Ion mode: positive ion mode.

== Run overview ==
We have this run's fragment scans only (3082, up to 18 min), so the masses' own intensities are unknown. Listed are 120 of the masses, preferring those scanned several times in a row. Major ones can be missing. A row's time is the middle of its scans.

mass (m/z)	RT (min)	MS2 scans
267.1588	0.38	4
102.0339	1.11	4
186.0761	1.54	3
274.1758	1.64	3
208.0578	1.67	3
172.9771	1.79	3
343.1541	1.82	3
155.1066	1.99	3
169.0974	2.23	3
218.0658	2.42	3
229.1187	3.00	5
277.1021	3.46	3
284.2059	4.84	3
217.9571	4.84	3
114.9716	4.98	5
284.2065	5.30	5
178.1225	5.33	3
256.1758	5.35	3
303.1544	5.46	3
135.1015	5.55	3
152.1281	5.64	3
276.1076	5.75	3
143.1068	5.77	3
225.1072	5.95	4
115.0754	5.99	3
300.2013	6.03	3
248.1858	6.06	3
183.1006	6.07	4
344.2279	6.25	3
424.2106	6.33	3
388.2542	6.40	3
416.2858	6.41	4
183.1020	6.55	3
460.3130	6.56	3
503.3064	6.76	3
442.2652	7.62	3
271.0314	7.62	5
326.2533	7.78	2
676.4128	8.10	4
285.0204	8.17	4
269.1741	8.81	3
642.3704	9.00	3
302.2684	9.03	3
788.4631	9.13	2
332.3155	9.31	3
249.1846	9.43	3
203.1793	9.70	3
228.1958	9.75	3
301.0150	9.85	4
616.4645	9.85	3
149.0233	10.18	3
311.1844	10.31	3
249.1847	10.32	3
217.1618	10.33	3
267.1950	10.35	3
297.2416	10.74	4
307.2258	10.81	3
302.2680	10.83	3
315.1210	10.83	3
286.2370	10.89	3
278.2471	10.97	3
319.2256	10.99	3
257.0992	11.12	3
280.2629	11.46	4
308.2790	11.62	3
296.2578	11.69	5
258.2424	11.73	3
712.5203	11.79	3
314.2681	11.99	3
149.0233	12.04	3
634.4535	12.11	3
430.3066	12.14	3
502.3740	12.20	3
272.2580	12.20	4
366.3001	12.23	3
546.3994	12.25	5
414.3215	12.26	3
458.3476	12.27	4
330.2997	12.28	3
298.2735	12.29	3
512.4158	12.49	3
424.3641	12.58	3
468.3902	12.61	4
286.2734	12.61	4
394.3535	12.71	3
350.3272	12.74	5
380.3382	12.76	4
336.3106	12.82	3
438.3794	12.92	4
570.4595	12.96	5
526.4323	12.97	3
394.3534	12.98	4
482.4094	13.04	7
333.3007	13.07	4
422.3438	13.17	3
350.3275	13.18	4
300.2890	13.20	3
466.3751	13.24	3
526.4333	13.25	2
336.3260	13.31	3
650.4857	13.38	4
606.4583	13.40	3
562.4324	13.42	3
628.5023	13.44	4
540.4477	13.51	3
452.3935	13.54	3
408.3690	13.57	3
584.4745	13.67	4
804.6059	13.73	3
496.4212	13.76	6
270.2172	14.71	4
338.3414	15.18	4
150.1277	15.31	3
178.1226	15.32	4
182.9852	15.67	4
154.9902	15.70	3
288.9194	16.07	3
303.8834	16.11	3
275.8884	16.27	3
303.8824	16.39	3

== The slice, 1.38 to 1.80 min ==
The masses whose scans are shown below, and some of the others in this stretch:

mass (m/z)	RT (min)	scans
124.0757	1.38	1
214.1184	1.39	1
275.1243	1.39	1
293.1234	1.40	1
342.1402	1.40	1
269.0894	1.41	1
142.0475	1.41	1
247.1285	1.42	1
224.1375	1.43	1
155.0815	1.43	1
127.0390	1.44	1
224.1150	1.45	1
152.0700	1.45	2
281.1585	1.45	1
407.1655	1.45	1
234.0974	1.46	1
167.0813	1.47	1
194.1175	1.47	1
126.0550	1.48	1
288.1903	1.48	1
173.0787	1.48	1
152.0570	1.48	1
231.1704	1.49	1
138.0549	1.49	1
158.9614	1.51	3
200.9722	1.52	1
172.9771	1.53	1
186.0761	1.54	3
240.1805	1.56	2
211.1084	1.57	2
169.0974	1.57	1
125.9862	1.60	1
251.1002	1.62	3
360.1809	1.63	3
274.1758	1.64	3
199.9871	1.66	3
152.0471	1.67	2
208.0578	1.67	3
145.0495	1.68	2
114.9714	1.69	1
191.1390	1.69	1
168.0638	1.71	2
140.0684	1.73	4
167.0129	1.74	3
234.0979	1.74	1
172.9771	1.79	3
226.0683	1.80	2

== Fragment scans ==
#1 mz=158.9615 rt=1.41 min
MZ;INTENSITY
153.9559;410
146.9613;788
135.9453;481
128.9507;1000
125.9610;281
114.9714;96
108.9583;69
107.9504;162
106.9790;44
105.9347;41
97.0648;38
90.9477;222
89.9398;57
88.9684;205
Reads as salt cluster ion. Estimated probability 0.80.

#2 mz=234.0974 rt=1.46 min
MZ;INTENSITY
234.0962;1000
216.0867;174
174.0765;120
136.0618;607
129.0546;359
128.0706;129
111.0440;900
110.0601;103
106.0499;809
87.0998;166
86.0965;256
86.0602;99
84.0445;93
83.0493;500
Ion formula probably C9H16NO6+. Estimated probability 0.81.
Annotated peaks:
- 83.0493 C5H7O+ (loss of C4H9NO5)
- 84.0445 C4H6NO+ (loss of C5H10O5)
- 86.0602 C4H8NO+ (loss of C5H8O5)
- 86.0965 C5H12N+ (loss of C4H4O6)
- 106.0499 C3H8NO3+ (loss of C6H8O3)
- 110.0601 C6H8NO+ (loss of C3H8O5)
- 111.0440 C6H7O2+ (loss of C3H9NO4)
- 128.0706 C6H10NO2+ (loss of C3H6O4)
- 129.0546 C6H9O3+ (loss of C3H7NO3)
- 174.0765 C7H12NO4+ (loss of C2H4O2)
- 216.0867 C9H14NO5+ (loss of H2O)
- 234.0962 precursor

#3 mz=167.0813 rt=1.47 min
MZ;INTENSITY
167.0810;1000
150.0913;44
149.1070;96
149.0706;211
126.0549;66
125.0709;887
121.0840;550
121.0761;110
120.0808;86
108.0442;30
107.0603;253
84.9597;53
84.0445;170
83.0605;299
Likely formula C8H10N2O2 ([M+H]+, ion C8H11N2O2+). Estimated probability 0.84.
Annotated peaks:
- 83.0605 C4H7N2+ (loss of C4H4O2)
- 84.0445 C4H6NO+ (loss of C4H5NO)
- 107.0603 C6H7N2+ (loss of C2H4O2)
- 121.0761 C7H9N2+ (loss of CH2O2)
- 125.0709 C6H9N2O+ (loss of C2H2O)
- 126.0549 C6H8NO2+ (loss of C2H3N)
- 149.0706 C8H9N2O+ (loss of H2O)
- 167.0810 precursor

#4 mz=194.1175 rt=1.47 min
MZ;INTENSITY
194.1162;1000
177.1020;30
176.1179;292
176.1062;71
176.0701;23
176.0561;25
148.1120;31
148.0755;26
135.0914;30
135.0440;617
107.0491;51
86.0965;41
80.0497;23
Ion formula probably C11H16NO2+. Estimated probability 0.61.
Annotated peaks:
- 86.0965 C5H12N+ (loss of C6H4O2)
- 107.0491 C7H7O+ (loss of C4H9NO)
- 135.0440 C8H7O2+ (loss of C3H9N)
- 148.0755 C9H10NO+ (loss of C2H6O)
- 148.1120 C10H14N+ (loss of CH2O2)
- 176.1062 C11H14NO+ (loss of H2O)
- 194.1162 precursor
Candidates for C11H15NO2 [M+H]+, with the chance of each:
- 1,3-Benzodioxolylbutanamine, CCC(N)Cc1ccc2c(c1)OCO2 (7%)
- CNC(C)Cc1cccc(C(=O)O)c1 (in silico) (3%)
- something else (90%)

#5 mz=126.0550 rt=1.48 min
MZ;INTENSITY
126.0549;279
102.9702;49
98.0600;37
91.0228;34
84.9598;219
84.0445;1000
Likely formula C6H7NO2 ([M+H]+, ion C6H8NO2+). Estimated probability 0.90.
Annotated peaks:
- 84.0445 C4H6NO+ (loss of C2H2O)
- 126.0549 precursor
Candidates for C6H7NO2 [M+H]+, with the chance of each:
- 1-(3-hydroxy-1H-pyrrol-2-yl)ethanone, CC(=O)c1[nH]ccc1O (4%)
- CC(=O)c1cc[nH]c1O (in silico) (4%)
- 1-(5-hydroxy-1H-pyrrol-2-yl)ethanone, CC(=O)c1ccc(O)[nH]1 (4%)
- something else (88%)

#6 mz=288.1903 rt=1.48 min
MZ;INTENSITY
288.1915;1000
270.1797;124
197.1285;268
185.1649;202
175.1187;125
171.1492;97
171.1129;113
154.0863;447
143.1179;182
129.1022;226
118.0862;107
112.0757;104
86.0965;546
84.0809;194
Ion formula probably C13H26N3O4+. Estimated probability 0.57.
Annotated peaks:
- 84.0809 C5H10N+
- 86.0965 C5H12N+
- 112.0757 C6H10NO+ (loss of C7H16N2O3)
- 118.0862 C5H12NO2+ (loss of C8H14N2O2)
- 129.1022 C6H13N2O+ (loss of C7H13NO3)
- 143.1179 C7H15N2O+ (loss of C6H11NO3)
- 154.0863 C8H12NO2+ (loss of C5H14N2O2)
- 171.1129 C8H15N2O2+ (loss of C5H11NO2)
- 171.1492 C9H19N2O+ (loss of C4H7NO3)
- 185.1649 C10H21N2O+ (loss of C3H5NO3)
- 197.1285 C10H17N2O2+ (loss of C3H9NO2)
- 270.1797 C13H24N3O3+ (loss of H2O)
- 288.1915 precursor
Candidates for C13H25N3O4 [M+H]+, with the chance of each:
- Gly-Ile-Val, CCC(C)C(NC(=O)CN)C(=O)NC(C(=O)O)C(C)C (15%)
- Gly-Leu-Val, CC(C)CC(NC(=O)CN)C(=O)NC(C(=O)O)C(C)C (6%)
- Ile-Gly-Val, CCC(C)C(N)C(=O)NCC(=O)NC(C(=O)O)C(C)C (5%)
- something else (74%)

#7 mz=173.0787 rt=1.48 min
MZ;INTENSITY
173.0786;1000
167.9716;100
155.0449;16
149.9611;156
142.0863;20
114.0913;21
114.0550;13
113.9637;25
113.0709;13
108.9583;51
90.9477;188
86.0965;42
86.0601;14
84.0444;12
By mass alone: 114.0550 C5H8NO2+, 113.0709 C5H9N2O+.

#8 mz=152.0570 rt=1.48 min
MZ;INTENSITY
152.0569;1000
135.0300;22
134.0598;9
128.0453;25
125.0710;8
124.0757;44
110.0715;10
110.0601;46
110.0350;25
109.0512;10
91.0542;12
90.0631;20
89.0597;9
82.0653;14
Ion formula C5H6N5O+; adduct and structure open.

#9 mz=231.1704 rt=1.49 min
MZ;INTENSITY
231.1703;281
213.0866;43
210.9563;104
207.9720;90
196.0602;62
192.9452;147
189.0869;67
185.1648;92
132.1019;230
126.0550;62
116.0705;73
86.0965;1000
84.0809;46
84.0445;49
Likely formula C11H22N2O3 ([M+H]+, ion C11H23N2O3+). Estimated probability 0.91. Likely class: Carboxylic acids and derivatives.
Annotated peaks:
- 84.0445 C4H6NO+ (loss of C7H17NO2)
- 84.0809 C5H10N+ (loss of C6H13NO3)
- 86.0965 C5H12N+ (loss of C6H11NO3)
- 116.0705 C5H10NO2+ (loss of C6H13NO)
- 126.0550 C6H8NO2+
- 132.1019 C6H14NO2+ (loss of C5H9NO)
- 185.1648 C10H21N2O+ (loss of CH2O2)
- 231.1703 precursor

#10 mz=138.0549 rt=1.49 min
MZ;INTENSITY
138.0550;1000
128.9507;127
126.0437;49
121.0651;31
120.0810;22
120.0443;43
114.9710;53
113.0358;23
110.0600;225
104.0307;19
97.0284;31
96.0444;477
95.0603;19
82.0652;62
Ion formula C7H8NO2+; adduct and structure open. Possibly formed in the source. Estimated probability 0.99.
Annotated peaks:
- 82.0652 C5H8N+ (loss of C2O2)
- 96.0444 C5H6NO+ (loss of C2H2O)
- 97.0284 C5H5O2+ (loss of C2H3N)
- 110.0600 C6H8NO+ (loss of CO)
- 120.0443 C7H6NO+ (loss of H2O)
- 138.0550 precursor

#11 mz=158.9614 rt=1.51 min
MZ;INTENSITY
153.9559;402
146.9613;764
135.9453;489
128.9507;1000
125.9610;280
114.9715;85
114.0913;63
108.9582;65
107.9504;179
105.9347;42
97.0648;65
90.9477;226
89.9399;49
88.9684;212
Reads as salt cluster ion. Estimated probability 0.80.

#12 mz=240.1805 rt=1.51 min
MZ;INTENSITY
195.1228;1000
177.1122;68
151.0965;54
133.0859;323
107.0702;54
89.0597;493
[M+NH4]+ of C10H22O5, probably 3,6,9,12-Tetraoxatetradecan-1-ol, CCOCCOCCOCCOCCO. Estimated probability 0.73. Likely class: Organooxygen compounds.
Annotated peaks:
- 89.0597 C4H9O2+
- 107.0702 C4H11O3+ from *OCCOCCO
- 151.0965 C6H15O4+ from *OCCOCCOCCO
- 177.1122 C8H17O4+
- 195.1228 C8H19O5+ (loss of C2H7N)
Candidates for C10H22O5 [M+NH4]+, with the chance of each:
- 3,6,9,12-Tetraoxatetradecan-1-ol, CCOCCOCCOCCOCCO (73%)
- something else (27%)

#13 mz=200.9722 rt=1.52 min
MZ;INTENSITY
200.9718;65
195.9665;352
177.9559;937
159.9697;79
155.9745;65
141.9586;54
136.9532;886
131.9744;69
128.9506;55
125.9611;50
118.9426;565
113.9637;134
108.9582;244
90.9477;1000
Reads as inorganic or metal-containing ion. Estimated probability 0.80.

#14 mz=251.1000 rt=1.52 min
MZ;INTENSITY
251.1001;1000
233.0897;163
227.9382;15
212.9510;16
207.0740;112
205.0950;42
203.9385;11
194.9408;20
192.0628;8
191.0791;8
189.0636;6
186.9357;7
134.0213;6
Ion formula probably C10H16N2NaO4+. A better scan would help confirm this. Estimated probability 0.70.
Annotated peaks:
- 191.0791 C8H12N2NaO2+ (loss of C2H4O2)
- 192.0628 C8H11NNaO3+ (loss of C2H5NO)
- 205.0950 C9H14N2NaO2+ (loss of CH2O2)
- 207.0740 C8H12N2NaO3+ (loss of C2H4O)
- 233.0897 C10H14N2NaO3+ (loss of H2O)
- 251.1001 precursor

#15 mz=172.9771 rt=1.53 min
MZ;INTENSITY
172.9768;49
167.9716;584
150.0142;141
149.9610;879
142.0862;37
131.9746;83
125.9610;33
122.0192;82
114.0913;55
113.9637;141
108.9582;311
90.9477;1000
Reads as inorganic or metal-containing ion. Estimated probability 0.80.

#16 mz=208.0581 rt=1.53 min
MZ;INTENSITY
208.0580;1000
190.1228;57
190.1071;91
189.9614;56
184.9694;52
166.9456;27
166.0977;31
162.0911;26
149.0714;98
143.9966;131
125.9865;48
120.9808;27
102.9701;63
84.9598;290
Ion formula C8H11NNaO4+; adduct and structure open. Another ion of the same compound would help confirm this.

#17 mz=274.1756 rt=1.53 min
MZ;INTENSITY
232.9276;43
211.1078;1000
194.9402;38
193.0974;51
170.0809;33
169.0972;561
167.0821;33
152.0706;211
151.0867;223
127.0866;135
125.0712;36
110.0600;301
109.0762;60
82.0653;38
Ion formula probably C12H24N3O4+. Estimated probability 0.65.
Annotated peaks:
- 109.0762 C6H9N2+ (loss of C6H15NO4)
- 110.0600 C6H8NO+ (loss of C6H16N2O3)
- 127.0866 C6H11N2O+ (loss of C6H13NO3)
- 169.0972 C8H13N2O2+ (loss of C4H11NO2)
- 193.0974 C10H13N2O2+
- 211.1078 C10H15N2O3+
Candidates for C12H20N2O4 [M+NH4]+, with the chance of each:
- CCOC1OC(CNC(C)=O)=CCC1NC(C)=O (11%)
- something else (89%)

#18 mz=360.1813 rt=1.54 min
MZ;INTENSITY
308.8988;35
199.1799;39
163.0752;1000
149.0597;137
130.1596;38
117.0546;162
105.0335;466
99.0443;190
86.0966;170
[M+NH4]+ of C20H22O5; a weak lead is Di(propylene glycol) dibenzoate, CC(COCC(C)OC(=O)c1ccccc1)OC(=O)c1ccccc1 or something close to it. Estimated probability 0.58. Likely class: Benzene and substituted derivatives.
Annotated peaks:
- 99.0443 C5H7O2+
- 105.0335 C7H5O+
- 117.0546 C5H9O3+
- 149.0597 C9H9O2+
- 163.0752 C10H11O2+ (loss of C10H15NO3)
Candidates for C20H22O5 [M+NH4]+, with the chance of each:
- Di(propylene glycol) dibenzoate, CC(COCC(C)OC(=O)c1ccccc1)OC(=O)c1ccccc1 (14%)
- 2-(2-benzoyloxypropoxy)propyl benzoate, CC(COC(=O)c1ccccc1)OCC(C)OC(=O)c1ccccc1 (13%)
- 3-(3-benzoyloxypropoxy)propyl benzoate, O=C(OCCCOCCCOC(=O)c1ccccc1)c1ccccc1 (9%)
- 2-(1-benzoyloxypropan-2-yloxy)propyl benzoate, CC(COC(=O)c1ccccc1)OC(C)COC(=O)c1ccccc1 (8%)
- something else (56%)

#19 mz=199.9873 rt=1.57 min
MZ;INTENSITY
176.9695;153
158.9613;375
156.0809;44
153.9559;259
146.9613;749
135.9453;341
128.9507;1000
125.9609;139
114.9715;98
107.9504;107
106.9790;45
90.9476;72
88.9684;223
Reads as inorganic or metal-containing ion. Estimated probability 0.80.

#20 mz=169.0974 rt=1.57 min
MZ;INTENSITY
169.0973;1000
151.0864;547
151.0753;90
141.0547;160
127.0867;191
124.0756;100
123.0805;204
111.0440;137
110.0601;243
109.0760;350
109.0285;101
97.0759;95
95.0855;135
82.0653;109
Ion formula C8H13N2O2+; adduct and structure open. Estimated probability 0.97.
Annotated peaks:
- 82.0653 C5H8N+ (loss of C3H5NO2)
- 95.0855 C7H11+ (loss of CH2N2O2)
- 97.0759 C5H9N2+ (loss of C3H4O2)
- 109.0285 C6H5O2+ (loss of C2H8N2)
- 109.0760 C6H9N2+ (loss of C2H4O2)
- 110.0601 C6H8NO+ (loss of C2H5NO)
- 111.0440 C6H7O2+ (loss of C2H6N2)
- 124.0756 C7H10NO+ (loss of CH3NO)
- 127.0867 C6H11N2O+ (loss of C2H2O)
- 151.0864 C8H11N2O+ (loss of H2O)
- 169.0973 precursor

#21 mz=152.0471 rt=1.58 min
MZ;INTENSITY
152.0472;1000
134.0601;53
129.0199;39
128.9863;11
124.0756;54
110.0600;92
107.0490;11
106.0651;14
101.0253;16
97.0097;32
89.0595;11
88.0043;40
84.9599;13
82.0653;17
By mass alone: 89.0595 C4H9O2+.

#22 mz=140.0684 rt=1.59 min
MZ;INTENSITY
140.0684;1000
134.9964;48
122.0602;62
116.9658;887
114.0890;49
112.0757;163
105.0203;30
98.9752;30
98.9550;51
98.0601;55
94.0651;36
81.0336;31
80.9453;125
Reads as inorganic or metal-containing ion. Estimated probability 0.80.

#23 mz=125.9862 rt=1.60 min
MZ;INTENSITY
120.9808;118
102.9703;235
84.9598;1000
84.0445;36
Probably not a sample metabolite as such: calcium adduct ion, CaC3H4NO2+. Estimated probability 0.65.

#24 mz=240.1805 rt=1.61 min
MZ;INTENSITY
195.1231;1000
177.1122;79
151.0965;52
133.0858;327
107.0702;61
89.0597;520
[M+NH4]+ of C10H22O5, probably 3,6,9,12-Tetraoxatetradecan-1-ol, CCOCCOCCOCCOCCO. Estimated probability 0.73. Likely class: Organooxygen compounds.
Annotated peaks:
- 89.0597 C4H9O2+
- 107.0702 C4H11O3+ from *OCCOCCO
- 151.0965 C6H15O4+ from *OCCOCCOCCO
- 177.1122 C8H17O4+
- 195.1231 C8H19O5+ (loss of C2H7N)
Candidates for C10H22O5 [M+NH4]+, with the chance of each:
- 3,6,9,12-Tetraoxatetradecan-1-ol, CCOCCOCCOCCOCCO (73%)
- something else (27%)

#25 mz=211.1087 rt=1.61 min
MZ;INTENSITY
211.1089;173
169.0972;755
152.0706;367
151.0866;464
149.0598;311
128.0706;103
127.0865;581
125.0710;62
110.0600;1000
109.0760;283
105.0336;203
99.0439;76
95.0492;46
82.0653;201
Ion formula probably C10H15N2O3+. A better scan would help confirm this. Estimated probability 0.68.
Annotated peaks:
- 82.0653 C5H8N+ (loss of C5H7NO3)
- 95.0492 C6H7O+ (loss of C4H8N2O2)
- 99.0439 C5H7O2+ (loss of C5H8N2O)
- 105.0336 C7H5O+ (loss of C3H10N2O2)
- 109.0760 C6H9N2+ (loss of C4H6O3)
- 110.0600 C6H8NO+ (loss of C4H7NO2)
- 125.0710 C6H9N2O+ (loss of C4H6O2)
- 127.0865 C6H11N2O+ (loss of C4H4O2)
- 128.0706 C6H10NO2+ (loss of C4H5NO)
- 149.0598 C9H9O2+ (loss of CH6N2O)
- 151.0866 C8H11N2O+ (loss of C2H4O2)
- 152.0706 C8H10NO2+ (loss of C2H5NO)
- 169.0972 C8H13N2O2+ (loss of C2H2O)
- 211.1089 precursor

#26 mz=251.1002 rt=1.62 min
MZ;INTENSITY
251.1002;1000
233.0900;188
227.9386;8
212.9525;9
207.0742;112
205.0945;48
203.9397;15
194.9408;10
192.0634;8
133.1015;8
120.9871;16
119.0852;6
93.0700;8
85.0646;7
Ion formula probably C10H16N2NaO4+. A better scan would help confirm this. Estimated probability 0.69.
Annotated peaks:
- 93.0700 C7H9+ (loss of C3H7N2NaO4)
- 133.1015 C10H13+ (loss of H3N2NaO4)
- 192.0634 C8H11NNaO3+ (loss of C2H5NO)
- 205.0945 C9H14N2NaO2+ (loss of CH2O2)
- 207.0742 C8H12N2NaO3+ (loss of C2H4O)
- 233.0900 C10H14N2NaO3+ (loss of H2O)
- 251.1002 precursor

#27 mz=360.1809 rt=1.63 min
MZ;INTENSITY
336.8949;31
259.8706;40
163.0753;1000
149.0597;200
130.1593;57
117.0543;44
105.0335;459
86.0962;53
[M+NH4]+ of C20H22O5; a weak lead is Di(propylene glycol) dibenzoate, CC(COCC(C)OC(=O)c1ccccc1)OC(=O)c1ccccc1 or something close to it. Estimated probability 0.59. Likely class: Benzene and substituted derivatives.
Annotated peaks:
- 105.0335 C7H5O+
- 117.0543 C5H9O3+
- 149.0597 C9H9O2+
- 163.0753 C10H11O2+ (loss of C10H15NO3)
Candidates for C20H22O5 [M+NH4]+, with the chance of each:
- Di(propylene glycol) dibenzoate, CC(COCC(C)OC(=O)c1ccccc1)OC(=O)c1ccccc1 (15%)
- 2-(2-benzoyloxypropoxy)propyl benzoate, CC(COC(=O)c1ccccc1)OCC(C)OC(=O)c1ccccc1 (13%)
- 3-(3-benzoyloxypropoxy)propyl benzoate, O=C(OCCCOCCCOC(=O)c1ccccc1)c1ccccc1 (9%)
- 2-(1-benzoyloxypropan-2-yloxy)propyl benzoate, CC(COC(=O)c1ccccc1)OC(C)COC(=O)c1ccccc1 (8%)
- something else (55%)

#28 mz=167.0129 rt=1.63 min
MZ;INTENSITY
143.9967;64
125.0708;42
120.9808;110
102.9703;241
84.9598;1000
Reads as inorganic or metal-containing ion. Estimated probability 0.80.

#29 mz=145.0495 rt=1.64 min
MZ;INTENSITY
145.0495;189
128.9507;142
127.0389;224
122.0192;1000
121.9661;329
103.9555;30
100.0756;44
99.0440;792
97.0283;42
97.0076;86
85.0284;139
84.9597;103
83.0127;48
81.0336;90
Ion formula C6H9O4+; adduct and structure open. Much of the strong signal is not assigned to this ion.

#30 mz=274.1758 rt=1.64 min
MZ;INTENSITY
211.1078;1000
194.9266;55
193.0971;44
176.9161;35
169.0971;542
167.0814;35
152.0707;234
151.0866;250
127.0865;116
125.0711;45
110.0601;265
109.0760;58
Ion formula probably C12H24N3O4+. Estimated probability 0.65.
Annotated peaks:
- 109.0760 C6H9N2+ (loss of C6H15NO4)
- 110.0601 C6H8NO+ (loss of C6H16N2O3)
- 125.0711 C6H9N2O+ (loss of C6H15NO3)
- 127.0865 C6H11N2O+ (loss of C6H13NO3)
- 169.0971 C8H13N2O2+ (loss of C4H11NO2)
- 193.0971 C10H13N2O2+
- 211.1078 C10H15N2O3+
Candidates for C12H20N2O4 [M+NH4]+, with the chance of each:
- CCOC1OC(CNC(C)=O)=CCC1NC(C)=O (11%)
- something else (89%)

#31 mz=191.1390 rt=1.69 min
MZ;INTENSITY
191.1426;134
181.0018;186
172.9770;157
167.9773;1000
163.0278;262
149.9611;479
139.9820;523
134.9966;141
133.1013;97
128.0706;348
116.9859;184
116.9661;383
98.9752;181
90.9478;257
Ion formula probably C8H19N2O3+. This spectrum alone may not be enough to confirm it. Much of the strong signal is not assigned to this ion.

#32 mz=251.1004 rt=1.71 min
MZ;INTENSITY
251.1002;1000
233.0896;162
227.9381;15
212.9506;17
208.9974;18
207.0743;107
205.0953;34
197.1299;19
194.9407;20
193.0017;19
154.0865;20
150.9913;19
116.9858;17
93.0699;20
Ion formula probably C10H16N2NaO4+. Estimated probability 0.73.
Annotated peaks:
- 93.0699 C7H9+ (loss of C3H7N2NaO4)
- 154.0865 C8H12NO2+ (loss of C2H4NNaO2)
- 205.0953 C9H14N2NaO2+ (loss of CH2O2)
- 207.0743 C8H12N2NaO3+ (loss of C2H4O)
- 233.0896 C10H14N2NaO3+ (loss of H2O)
- 251.1002 precursor

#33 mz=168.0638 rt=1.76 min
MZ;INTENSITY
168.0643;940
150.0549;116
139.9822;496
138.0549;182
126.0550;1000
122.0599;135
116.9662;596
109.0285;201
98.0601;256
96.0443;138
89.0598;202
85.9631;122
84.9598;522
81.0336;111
By mass alone: 89.0598 C4H9O2+.

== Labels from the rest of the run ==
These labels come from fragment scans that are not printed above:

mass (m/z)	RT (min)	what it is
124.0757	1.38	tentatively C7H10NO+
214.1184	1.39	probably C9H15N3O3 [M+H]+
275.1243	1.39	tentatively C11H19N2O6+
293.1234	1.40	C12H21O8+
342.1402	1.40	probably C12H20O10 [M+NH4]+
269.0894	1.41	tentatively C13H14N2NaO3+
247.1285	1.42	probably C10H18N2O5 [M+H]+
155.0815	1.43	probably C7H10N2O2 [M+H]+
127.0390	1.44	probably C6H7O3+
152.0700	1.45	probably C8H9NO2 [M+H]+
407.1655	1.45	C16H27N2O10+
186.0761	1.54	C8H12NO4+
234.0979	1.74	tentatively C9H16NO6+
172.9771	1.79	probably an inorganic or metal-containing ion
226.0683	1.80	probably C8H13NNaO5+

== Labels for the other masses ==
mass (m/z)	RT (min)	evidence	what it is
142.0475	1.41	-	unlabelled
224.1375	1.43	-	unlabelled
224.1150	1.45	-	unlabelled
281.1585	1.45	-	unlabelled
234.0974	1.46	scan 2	tentatively C9H16NO6+
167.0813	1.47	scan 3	probably C8H10N2O2 [M+H]+
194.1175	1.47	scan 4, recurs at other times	tentatively C11H16NO2+ (perhaps background, or a peak's tail)
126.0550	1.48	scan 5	probably C6H7NO2 [M+H]+
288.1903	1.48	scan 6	tentatively C13H26N3O4+
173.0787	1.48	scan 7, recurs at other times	unlabelled (perhaps background, or a peak's tail)
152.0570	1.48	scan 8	probably C5H6N5O+
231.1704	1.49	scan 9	probably C11H22N2O3 [M+H]+
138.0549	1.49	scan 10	C7H8NO2+
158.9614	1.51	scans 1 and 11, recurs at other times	probably a salt cluster ion (perhaps background, or a peak's tail)
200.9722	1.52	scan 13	probably an inorganic or metal-containing ion
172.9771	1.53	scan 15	probably an inorganic or metal-containing ion
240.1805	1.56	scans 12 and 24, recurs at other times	likely 3,6,9,12-Tetraoxatetradecan-1-ol, C10H22O5 [M+NH4]+, usually a lab contaminant (perhaps background, or a peak's tail)
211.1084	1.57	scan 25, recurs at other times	tentatively C10H15N2O3+ (perhaps background, or a peak's tail)
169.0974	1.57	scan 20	C8H13N2O2+
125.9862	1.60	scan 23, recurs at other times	probably a calcium adduct ion (perhaps background, or a peak's tail)
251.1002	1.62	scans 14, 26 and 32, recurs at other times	tentatively C10H16N2NaO4+ (perhaps background, or a peak's tail)
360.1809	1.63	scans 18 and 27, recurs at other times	tentatively Di(propylene glycol) dibenzoate or an isomer, C20H22O5 [M+NH4]+, usually a lab contaminant (perhaps background, or a peak's tail)
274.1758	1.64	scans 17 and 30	tentatively C12H24N3O4+
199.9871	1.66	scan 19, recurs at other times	probably an inorganic or metal-containing ion (perhaps background, or a peak's tail)
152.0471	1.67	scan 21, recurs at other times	unlabelled (perhaps background, or a peak's tail)
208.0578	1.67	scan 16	probably C8H11NNaO4+
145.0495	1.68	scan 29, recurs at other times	probably C6H9O4+ (the spectrum may be mixed) (perhaps background, or a peak's tail)
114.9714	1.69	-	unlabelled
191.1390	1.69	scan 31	tentatively C8H19N2O3+ (the spectrum may be mixed)
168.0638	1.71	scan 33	unlabelled
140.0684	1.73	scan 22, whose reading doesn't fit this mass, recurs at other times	unlabelled (perhaps background, or a peak's tail)
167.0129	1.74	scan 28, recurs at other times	probably an inorganic or metal-containing ion (perhaps background, or a peak's tail)